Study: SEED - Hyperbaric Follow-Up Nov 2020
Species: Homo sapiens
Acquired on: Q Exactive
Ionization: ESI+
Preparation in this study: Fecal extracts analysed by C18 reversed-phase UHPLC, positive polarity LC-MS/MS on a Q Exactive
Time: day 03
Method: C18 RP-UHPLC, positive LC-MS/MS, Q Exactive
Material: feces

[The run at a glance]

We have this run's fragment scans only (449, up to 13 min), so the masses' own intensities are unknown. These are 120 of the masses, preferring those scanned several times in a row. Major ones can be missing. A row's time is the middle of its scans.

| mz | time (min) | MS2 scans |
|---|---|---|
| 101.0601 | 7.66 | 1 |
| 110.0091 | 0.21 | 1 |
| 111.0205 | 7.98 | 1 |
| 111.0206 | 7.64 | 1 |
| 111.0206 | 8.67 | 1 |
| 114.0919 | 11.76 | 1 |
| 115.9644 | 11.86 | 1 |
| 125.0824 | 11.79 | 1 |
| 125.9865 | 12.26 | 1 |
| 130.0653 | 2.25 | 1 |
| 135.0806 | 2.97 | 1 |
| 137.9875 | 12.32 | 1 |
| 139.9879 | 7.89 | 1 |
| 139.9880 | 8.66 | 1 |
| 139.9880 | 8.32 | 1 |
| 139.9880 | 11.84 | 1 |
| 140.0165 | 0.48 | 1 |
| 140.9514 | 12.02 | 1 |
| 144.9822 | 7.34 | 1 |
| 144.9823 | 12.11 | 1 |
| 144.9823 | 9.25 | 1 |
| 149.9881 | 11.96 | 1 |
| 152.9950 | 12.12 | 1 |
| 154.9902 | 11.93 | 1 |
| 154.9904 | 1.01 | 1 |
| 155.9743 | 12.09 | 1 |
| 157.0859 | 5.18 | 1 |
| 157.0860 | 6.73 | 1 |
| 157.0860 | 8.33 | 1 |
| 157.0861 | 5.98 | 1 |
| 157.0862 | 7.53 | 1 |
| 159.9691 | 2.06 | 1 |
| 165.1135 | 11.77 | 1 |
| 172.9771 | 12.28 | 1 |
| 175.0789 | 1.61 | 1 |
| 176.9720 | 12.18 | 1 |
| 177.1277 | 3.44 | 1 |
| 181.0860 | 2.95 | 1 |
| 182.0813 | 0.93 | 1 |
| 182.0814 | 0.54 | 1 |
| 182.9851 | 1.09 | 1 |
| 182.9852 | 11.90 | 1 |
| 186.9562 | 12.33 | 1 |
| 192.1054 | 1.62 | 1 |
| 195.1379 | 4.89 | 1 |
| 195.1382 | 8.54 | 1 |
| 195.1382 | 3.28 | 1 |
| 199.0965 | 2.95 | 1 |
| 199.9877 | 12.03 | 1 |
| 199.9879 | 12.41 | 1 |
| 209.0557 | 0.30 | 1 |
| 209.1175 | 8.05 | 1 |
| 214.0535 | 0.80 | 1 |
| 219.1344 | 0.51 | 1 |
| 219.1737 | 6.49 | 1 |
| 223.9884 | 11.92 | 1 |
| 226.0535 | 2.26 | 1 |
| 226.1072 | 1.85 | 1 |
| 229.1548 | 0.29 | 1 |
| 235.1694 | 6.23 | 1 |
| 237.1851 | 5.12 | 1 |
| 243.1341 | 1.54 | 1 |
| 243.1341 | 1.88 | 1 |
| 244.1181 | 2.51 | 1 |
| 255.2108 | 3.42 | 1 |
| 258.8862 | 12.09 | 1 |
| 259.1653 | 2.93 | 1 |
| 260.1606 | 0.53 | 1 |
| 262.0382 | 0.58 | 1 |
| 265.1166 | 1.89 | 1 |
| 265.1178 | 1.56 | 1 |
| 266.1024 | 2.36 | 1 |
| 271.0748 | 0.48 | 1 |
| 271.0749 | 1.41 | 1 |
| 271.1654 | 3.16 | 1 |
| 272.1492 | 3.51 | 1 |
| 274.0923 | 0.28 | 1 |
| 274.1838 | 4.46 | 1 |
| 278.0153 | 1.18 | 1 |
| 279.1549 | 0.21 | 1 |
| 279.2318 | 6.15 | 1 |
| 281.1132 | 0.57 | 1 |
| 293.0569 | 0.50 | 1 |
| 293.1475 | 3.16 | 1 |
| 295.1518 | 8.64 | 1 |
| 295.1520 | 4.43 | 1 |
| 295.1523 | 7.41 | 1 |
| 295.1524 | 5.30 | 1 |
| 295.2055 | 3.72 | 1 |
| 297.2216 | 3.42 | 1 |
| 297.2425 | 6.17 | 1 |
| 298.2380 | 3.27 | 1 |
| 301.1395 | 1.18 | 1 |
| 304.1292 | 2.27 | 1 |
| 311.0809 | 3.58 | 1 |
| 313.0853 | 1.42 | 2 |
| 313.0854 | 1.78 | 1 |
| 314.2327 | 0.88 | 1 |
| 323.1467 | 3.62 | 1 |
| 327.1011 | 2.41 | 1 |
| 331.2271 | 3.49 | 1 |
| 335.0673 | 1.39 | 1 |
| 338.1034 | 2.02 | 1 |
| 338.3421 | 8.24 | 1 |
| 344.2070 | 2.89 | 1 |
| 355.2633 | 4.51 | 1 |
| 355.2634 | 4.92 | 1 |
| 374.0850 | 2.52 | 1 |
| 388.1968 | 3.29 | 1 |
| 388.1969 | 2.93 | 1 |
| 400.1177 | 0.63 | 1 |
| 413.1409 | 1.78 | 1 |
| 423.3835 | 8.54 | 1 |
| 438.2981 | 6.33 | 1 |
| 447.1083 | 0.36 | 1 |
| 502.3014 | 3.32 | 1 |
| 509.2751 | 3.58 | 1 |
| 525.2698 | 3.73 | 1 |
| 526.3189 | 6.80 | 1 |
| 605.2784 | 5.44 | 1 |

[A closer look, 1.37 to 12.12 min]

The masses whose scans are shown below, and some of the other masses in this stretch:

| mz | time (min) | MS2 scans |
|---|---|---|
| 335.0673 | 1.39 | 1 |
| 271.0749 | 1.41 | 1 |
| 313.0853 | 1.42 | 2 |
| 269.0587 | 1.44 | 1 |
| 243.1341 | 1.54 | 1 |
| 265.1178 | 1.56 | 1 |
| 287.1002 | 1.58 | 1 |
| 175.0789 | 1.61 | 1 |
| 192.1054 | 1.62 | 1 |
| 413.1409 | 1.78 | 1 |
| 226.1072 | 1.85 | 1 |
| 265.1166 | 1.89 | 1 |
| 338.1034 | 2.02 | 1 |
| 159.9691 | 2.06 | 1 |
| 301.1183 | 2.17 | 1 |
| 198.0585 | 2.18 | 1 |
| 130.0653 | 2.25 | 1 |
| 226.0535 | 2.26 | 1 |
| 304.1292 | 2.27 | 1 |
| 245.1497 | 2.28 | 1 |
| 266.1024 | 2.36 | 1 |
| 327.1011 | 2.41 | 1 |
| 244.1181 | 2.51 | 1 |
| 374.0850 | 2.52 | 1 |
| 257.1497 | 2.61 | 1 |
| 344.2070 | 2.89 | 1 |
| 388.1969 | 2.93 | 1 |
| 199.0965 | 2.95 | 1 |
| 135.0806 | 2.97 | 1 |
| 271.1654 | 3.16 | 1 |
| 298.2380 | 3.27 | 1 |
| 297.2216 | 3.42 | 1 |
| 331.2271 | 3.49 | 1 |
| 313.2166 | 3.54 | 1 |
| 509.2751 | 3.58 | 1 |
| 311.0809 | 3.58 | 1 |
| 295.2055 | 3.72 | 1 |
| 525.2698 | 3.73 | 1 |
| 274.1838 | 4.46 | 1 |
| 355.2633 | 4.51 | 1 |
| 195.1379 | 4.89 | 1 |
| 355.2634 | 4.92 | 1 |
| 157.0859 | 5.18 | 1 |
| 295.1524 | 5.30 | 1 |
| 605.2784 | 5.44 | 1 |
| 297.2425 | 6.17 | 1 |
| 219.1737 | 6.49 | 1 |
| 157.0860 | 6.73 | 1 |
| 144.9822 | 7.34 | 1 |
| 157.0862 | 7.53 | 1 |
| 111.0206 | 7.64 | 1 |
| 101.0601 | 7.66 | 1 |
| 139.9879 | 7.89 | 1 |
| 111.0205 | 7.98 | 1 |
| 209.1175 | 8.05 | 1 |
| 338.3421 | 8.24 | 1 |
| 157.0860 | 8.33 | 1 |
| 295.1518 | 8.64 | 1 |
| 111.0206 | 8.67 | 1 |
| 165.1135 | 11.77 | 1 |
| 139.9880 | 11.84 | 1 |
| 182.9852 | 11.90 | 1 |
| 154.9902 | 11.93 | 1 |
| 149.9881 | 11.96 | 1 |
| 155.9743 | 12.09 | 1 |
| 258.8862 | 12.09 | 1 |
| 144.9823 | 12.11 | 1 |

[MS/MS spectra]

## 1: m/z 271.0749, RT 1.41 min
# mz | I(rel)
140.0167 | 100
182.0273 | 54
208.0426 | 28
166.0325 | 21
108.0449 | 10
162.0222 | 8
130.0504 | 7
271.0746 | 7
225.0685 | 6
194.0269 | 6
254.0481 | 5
Assigned product ions: 208.0426 C10H10NO2S+, 182.0273 C8H8NO2S+, 166.0325 C8H8NOS+, 140.0167 C6H6NOS+. Ion formula C11H15N2O4S+; adduct and structure open. (p = 1.00) Likely class: Carboxylic acids and derivatives.

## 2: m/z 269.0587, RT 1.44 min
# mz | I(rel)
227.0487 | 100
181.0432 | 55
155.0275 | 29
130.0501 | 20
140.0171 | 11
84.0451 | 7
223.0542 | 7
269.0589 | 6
Assigned ions: 227.0487 C9H11N2O3S+, 181.0432 C8H9N2OS+, 155.0275 C6H7N2OS+. Ion C11H13N2O4S+, likely [M+H]+ of C11H12N2O4S; structure open. (p = 0.85) Likely class: Carboxylic acids and derivatives.

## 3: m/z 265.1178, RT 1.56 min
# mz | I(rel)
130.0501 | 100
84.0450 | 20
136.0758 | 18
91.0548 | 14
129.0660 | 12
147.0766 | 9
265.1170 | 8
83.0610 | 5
C13H16N2O4, seen as [M+H]+. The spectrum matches Phenylacetylglutamine, N=C(O)CCC(N=C(O)Cc1ccccc1)C(=O)O (MSI level 2). Belongs to Organic acids and derivatives / Carboxylic acids and derivatives.

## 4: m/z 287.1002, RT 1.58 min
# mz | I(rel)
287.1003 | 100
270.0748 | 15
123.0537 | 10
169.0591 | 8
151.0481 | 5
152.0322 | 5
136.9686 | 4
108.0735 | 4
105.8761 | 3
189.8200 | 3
Comes out with scan 3, and the two masses fit one molecule, C13H16N2O4, as [M+H]+ there and [M+Na]+ here. Neutral losses: H3N (ammonia) to 270.0748. Phenylacetylglutamine, C13H16N2O4, [M+Na]+, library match (level 2). SMILES c1ccccc1CC(O)=NC(CCC(=N)O)C(=O)O. Compound class: Carboxylic acids and derivatives.

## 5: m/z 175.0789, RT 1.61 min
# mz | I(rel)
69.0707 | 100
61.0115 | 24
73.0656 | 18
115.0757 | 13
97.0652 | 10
Ion formula C8H15O2S+; adduct and structure open. (p = 0.94)

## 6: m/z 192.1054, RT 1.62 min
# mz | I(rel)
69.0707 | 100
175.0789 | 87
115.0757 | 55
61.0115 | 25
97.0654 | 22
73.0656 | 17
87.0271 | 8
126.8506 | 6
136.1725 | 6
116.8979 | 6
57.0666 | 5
Assigned product ions: 175.0789 C8H15O2S+, 115.0757 C6H11O2+, 69.0707 C5H9+. Ion formula C8H18NO2S+; adduct and structure open. (p = 1.00)

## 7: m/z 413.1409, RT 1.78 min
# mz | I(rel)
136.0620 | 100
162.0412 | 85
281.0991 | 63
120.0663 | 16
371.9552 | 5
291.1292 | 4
Assigned ions: 162.0412 C6H4N5O+, 136.0620 C5H6N5+. Likely N6-Threonylcarbamoyladenosine, CC(O)C(NC(=O)Nc1ncnc2c1ncn2C1OC(CO)C(O)C1O)C(=O)O (C15H20N6O8, [M+H]+). (p = 0.76). Likely class: Purine nucleosides.
Ranked candidates for C15H20N6O8 [M+H]+:
  N6-Threonylcarbamoyladenosine, CC(O)C(NC(=O)Nc1ncnc2c1ncn2C1OC(CO)C(O)C1O)C(=O)O: 0.76
  none of these: 0.24

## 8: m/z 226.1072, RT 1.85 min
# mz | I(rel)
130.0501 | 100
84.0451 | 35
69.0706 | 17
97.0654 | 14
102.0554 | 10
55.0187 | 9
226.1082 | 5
Fragment formulas: 130.0501 C5H8NO3+, 97.0654 C6H9O+, 84.0451 C4H6NO+, 69.0706 C5H9+. Ion formula C11H16NO4+; adduct and structure open. (p = 1.00)

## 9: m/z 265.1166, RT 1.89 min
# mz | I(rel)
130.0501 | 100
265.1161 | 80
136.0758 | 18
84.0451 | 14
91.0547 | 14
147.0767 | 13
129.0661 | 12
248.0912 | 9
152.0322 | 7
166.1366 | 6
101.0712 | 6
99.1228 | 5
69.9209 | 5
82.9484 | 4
Best ion formula, uncertain: C11H18N2NaO4+. This ion alone may not settle the call. (p = 0.90)

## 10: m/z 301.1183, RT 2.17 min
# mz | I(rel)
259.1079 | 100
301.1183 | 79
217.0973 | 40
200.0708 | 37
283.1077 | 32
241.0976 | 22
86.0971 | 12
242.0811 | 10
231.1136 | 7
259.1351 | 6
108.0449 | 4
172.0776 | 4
Ion C16H17N2O4+, likely [M+H]+ of C16H16N2O4; structure open. (p = 0.96). Likely class: Benzene and substituted derivatives.
Ranked candidates for C16H16N2O4 [M+H]+:
  CC(=O)Nc1ccc(O)c(-c2cc(NC(C)=O)ccc2O)c1: 0.27
  CC(=O)Nc1cc(-c2ccc(O)c(NC(C)=O)c2)ccc1O: 0.15
  CC(=O)c1ccc(O)c(-c2cc(C(C)=O)c(N)c(N)c2O)c1: 0.05
  none of these: 0.53

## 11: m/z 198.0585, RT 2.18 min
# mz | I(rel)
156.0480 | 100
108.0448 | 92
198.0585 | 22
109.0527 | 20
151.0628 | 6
Ion formula C9H12NO2S+; adduct and structure open. (p = 1.00) Likely class: Phenols.

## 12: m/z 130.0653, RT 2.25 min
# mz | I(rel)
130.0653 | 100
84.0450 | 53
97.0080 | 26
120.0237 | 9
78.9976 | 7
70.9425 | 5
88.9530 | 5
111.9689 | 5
Best ion formula, uncertain: C9H8N+.

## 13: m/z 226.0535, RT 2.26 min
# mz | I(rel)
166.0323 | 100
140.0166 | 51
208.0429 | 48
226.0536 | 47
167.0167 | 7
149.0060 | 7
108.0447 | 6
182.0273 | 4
Ion C10H12NO3S+, likely [M+H]+ of C10H11NO3S; structure open. (p = 0.93)

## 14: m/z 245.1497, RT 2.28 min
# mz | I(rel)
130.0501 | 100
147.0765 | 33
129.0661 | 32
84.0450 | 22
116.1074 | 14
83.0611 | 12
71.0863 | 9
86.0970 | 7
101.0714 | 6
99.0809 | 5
C11H20N2O4, [M+H]+, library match (level 2). SMILES CCCCCC(=O)NC(CCC(N)=O)C(=O)O

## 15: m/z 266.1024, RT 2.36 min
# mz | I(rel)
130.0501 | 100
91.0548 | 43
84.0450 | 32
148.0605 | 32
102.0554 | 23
Putatively N-Phenylacetylglutamic acid (C13H15NO5, [M+H]+): O=C(O)CCC(NC(=O)Cc1ccccc1)C(=O)O. (Organic acids and derivatives / Carboxylic acids and derivatives)

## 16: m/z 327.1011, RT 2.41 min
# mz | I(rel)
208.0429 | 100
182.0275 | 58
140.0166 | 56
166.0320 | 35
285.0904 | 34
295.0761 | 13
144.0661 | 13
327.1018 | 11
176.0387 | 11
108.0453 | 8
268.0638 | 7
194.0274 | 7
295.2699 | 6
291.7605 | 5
Ion C14H19N2O5S+, likely [M+H]+ of C14H18N2O5S; structure open. (p = 1.00). Likely class: Carboxylic acids and derivatives.
Ranked candidates for C14H18N2O5S [M+H]+:
  COC(=O)C(CSc1cc(NC(C)=O)ccc1O)NC(C)=O (in silico): 0.22
  none of these: 0.78

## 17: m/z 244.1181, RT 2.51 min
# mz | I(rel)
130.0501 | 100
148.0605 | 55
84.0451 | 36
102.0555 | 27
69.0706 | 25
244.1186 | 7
Fragments: 148.0605 C5H10NO4+, 130.0501 C5H8NO3+, 102.0555 C4H8NO2+, 84.0451 C4H6NO+, 69.0706 C5H9+. Ion C11H18NO5+, likely [M+H]+ of C11H17NO5; structure open. (p = 0.93)

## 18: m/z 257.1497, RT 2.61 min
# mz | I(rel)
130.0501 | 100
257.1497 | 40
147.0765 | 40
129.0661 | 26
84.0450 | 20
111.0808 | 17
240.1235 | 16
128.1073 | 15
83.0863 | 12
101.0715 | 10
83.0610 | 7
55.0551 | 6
Ion C12H21N2O4+, likely [M+H]+ of C12H20N2O4; structure open. (p = 0.74). Likely class: Carboxylic acids and derivatives.
Ranked candidates for C12H20N2O4 [M+H]+:
  N(2)-[(2E)-3-methylhex-2-enoyl]-glutamine, CCCC(C)=CC(=O)NC(CCC(N)=O)C(=O)O: 0.17
  5-amino-2-(hept-2-enoylamino)-5-oxopentanoic acid, CCCCC=CC(=O)NC(CCC(N)=O)C(=O)O (in silico): 0.06
  none of these: 0.77

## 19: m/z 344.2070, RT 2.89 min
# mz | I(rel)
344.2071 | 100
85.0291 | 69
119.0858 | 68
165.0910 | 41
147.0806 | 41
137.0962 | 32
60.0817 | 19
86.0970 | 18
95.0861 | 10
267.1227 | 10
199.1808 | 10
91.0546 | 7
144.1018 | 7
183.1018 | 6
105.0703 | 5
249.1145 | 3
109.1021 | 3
Fragments: 165.0910 C10H13O2+, 119.0858 C9H11+, 85.0291 C4H5O2+. CAR 10:2;O2, C17H29NO6, [M+H]+; acylcarnitine by its class-specific fragments.

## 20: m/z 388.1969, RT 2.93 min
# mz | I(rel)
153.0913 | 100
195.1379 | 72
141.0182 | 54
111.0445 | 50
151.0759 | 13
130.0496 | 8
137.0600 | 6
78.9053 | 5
Ion C18H30NO8+, likely [M+NH4]+ of C18H26O8; structure open. (p = 0.98).
Ranked candidates for C18H26O8 [M+NH4]+:
  CC(C)c1cc(O)cc(C(C)C)c1OC1OC(C(=O)O)C(O)C(O)C1O (in silico): 0.09
  CC(C)c1cc(OC2OC(C(=O)O)C(O)C(O)C2O)cc(C(C)C)c1O: 0.08
  none of these: 0.83

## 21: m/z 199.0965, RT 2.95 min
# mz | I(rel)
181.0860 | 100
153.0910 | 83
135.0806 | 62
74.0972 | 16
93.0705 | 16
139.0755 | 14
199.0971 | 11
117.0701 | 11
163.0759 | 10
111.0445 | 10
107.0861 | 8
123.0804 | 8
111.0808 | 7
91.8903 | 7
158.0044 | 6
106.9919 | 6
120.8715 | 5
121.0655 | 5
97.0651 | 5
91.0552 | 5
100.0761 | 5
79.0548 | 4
Ion C10H15O4+, likely [M+H]+ of C10H14O4; structure open. (p = 0.89)

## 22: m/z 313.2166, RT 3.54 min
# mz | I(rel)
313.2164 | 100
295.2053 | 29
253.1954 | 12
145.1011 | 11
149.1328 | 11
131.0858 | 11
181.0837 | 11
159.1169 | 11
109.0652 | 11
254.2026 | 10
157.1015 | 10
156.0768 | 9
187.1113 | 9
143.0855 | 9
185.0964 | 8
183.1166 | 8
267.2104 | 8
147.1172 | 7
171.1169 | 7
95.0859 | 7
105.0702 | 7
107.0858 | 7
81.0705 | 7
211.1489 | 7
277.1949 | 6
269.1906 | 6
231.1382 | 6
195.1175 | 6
Assigned product ions: 253.1954 C19H25+, 159.1169 C12H15+, 149.1328 C11H17+, 145.1011 C11H13+, 131.0858 C10H11+, 109.0652 C7H9O+. Ion C21H29O2+, likely [M+H-2H2O]+ of C21H32O4; structure open. (p = 0.78).
Ranked candidates for C21H32O4 [M+H-2H2O]+:
  CC12CC=CCC1CCC1C2C(O)CC2(C)C1CCC2(O)C(=O)CO: 0.08
  17alpha,21-Dihydroxypregnenolone, CC12CCC(O)CC1=CCC1C2CCC2(C)C1CCC2(O)C(=O)CO: 0.05
  none of these: 0.87

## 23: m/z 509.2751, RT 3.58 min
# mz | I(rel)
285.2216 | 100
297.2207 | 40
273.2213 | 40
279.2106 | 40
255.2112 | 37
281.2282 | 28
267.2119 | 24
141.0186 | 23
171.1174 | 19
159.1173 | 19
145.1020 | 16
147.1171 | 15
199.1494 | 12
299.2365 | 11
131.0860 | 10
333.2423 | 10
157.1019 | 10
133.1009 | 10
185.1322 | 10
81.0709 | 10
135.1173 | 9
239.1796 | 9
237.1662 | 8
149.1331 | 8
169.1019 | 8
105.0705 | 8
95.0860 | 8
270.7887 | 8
Best ion formula, uncertain: C27H41O9+. (p = 0.80)

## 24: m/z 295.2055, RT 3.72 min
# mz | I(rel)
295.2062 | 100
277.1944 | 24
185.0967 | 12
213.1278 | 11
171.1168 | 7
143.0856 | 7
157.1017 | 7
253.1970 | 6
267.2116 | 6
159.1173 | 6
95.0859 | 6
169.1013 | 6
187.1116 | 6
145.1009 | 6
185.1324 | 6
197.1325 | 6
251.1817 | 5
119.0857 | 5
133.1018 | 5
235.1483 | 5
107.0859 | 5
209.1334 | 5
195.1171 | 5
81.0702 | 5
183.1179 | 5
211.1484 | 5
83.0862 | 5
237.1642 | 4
Ion formula C21H27O+; adduct and structure open. (p = 0.97)

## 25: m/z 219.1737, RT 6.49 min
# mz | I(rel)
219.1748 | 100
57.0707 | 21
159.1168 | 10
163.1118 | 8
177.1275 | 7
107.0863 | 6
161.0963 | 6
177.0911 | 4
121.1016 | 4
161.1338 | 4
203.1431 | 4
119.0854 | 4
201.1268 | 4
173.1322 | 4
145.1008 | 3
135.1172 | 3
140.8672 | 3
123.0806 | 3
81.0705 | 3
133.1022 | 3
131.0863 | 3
Best ion formula, uncertain: C15H23O+. A better scan would help confirm this. (p = 0.90)

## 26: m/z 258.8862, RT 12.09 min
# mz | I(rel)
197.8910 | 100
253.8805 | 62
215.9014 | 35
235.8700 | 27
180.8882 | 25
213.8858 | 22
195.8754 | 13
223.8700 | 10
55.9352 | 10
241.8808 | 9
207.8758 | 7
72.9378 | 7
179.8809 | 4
Likely inorganic or metal-containing ion. (p = 0.80)

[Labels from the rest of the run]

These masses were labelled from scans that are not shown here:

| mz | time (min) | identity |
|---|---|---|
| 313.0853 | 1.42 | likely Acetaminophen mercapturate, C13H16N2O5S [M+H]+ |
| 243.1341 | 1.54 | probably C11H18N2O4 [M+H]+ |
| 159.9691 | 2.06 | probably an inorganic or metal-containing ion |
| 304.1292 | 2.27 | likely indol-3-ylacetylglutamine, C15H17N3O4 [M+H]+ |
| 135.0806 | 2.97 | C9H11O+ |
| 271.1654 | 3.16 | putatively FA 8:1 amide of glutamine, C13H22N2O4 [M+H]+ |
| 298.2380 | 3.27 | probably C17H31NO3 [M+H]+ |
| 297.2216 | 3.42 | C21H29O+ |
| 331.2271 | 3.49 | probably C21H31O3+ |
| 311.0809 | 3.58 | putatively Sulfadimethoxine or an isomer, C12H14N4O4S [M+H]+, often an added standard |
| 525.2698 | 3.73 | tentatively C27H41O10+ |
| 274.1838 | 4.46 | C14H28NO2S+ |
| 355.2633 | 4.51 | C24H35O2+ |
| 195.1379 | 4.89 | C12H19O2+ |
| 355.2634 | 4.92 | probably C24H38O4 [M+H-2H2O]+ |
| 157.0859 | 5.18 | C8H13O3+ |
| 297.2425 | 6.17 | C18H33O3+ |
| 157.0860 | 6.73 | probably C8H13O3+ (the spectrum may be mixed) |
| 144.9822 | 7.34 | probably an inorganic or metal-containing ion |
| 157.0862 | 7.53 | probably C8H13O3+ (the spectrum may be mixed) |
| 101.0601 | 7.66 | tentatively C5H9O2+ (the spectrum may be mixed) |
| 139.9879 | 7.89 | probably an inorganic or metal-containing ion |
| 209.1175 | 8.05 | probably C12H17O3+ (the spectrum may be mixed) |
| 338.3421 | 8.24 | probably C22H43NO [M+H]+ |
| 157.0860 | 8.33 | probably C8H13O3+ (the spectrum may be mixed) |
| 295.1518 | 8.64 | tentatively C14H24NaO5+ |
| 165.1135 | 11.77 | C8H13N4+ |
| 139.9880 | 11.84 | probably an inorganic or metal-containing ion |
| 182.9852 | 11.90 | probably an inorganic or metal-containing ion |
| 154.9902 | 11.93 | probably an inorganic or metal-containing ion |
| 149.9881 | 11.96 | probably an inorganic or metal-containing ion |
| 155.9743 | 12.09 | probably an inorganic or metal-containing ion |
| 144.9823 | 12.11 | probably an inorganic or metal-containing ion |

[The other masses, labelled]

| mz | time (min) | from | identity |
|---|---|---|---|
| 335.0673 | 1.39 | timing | probably [M+Na]+ of the molecule that gives 313.0853 (likely Acetaminophen mercapturate) |
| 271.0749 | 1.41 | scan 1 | C11H15N2O4S+ |
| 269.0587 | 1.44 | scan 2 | probably C11H12N2O4S [M+H]+ |
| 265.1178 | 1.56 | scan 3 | putatively Phenylacetylglutamine, C13H16N2O4 [M+H]+ |
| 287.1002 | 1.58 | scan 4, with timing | probably [M+Na]+ of the molecule that gives 265.1178 (putatively Phenylacetylglutamine) |
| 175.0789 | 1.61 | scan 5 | C8H15O2S+ |
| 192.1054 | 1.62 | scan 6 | C8H18NO2S+ |
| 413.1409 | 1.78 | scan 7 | likely N6-Threonylcarbamoyladenosine, C15H20N6O8 [M+H]+ |
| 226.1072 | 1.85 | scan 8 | C11H16NO4+ |
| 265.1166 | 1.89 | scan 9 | tentatively C11H18N2NaO4+ |
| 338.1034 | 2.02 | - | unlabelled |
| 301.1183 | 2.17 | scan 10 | probably C16H16N2O4 [M+H]+ |
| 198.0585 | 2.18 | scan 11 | C9H12NO2S+ |
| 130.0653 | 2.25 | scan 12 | tentatively C9H8N+ |
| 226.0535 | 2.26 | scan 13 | probably C10H11NO3S [M+H]+ |
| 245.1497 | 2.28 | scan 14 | putatively CCCCCC(=O)NC(CCC(N)=O)C(=O)O, C11H20N2O4 [M+H]+ |
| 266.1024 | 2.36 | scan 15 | putatively N-Phenylacetylglutamic acid, C13H15NO5 [M+H]+ |
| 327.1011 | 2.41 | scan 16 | probably C14H18N2O5S [M+H]+ |
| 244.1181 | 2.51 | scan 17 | probably C11H17NO5 [M+H]+ |
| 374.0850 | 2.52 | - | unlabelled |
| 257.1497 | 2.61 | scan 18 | probably C12H20N2O4 [M+H]+ |
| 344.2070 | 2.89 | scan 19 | CAR 10:2;O2, C17H29NO6 [M+H]+ |
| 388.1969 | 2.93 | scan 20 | probably C18H26O8 [M+NH4]+ |
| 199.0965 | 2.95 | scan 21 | probably C10H14O4 [M+H]+ |
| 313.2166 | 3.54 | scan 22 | probably C21H32O4 [M+H-2H2O]+ |
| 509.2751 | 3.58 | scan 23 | tentatively C27H41O9+ |
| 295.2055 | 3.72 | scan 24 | C21H27O+ |
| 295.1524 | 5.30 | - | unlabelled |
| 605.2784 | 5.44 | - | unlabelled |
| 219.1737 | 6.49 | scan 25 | tentatively C15H23O+ |
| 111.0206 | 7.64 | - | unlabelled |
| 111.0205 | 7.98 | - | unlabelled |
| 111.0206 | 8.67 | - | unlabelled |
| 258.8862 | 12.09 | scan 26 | probably an inorganic or metal-containing ion |

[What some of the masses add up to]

- At 1.42 min, 2 masses probably come from one molecule, likely Acetaminophen mercapturate (C13H16N2O5S): 313.0853 [M+H]+ and 335.0673 [M+Na]+.
- At 1.56 min, 2 masses probably come from one molecule, putatively Phenylacetylglutamine (C13H16N2O4): 265.1178 [M+H]+ and 287.1002 [M+Na]+.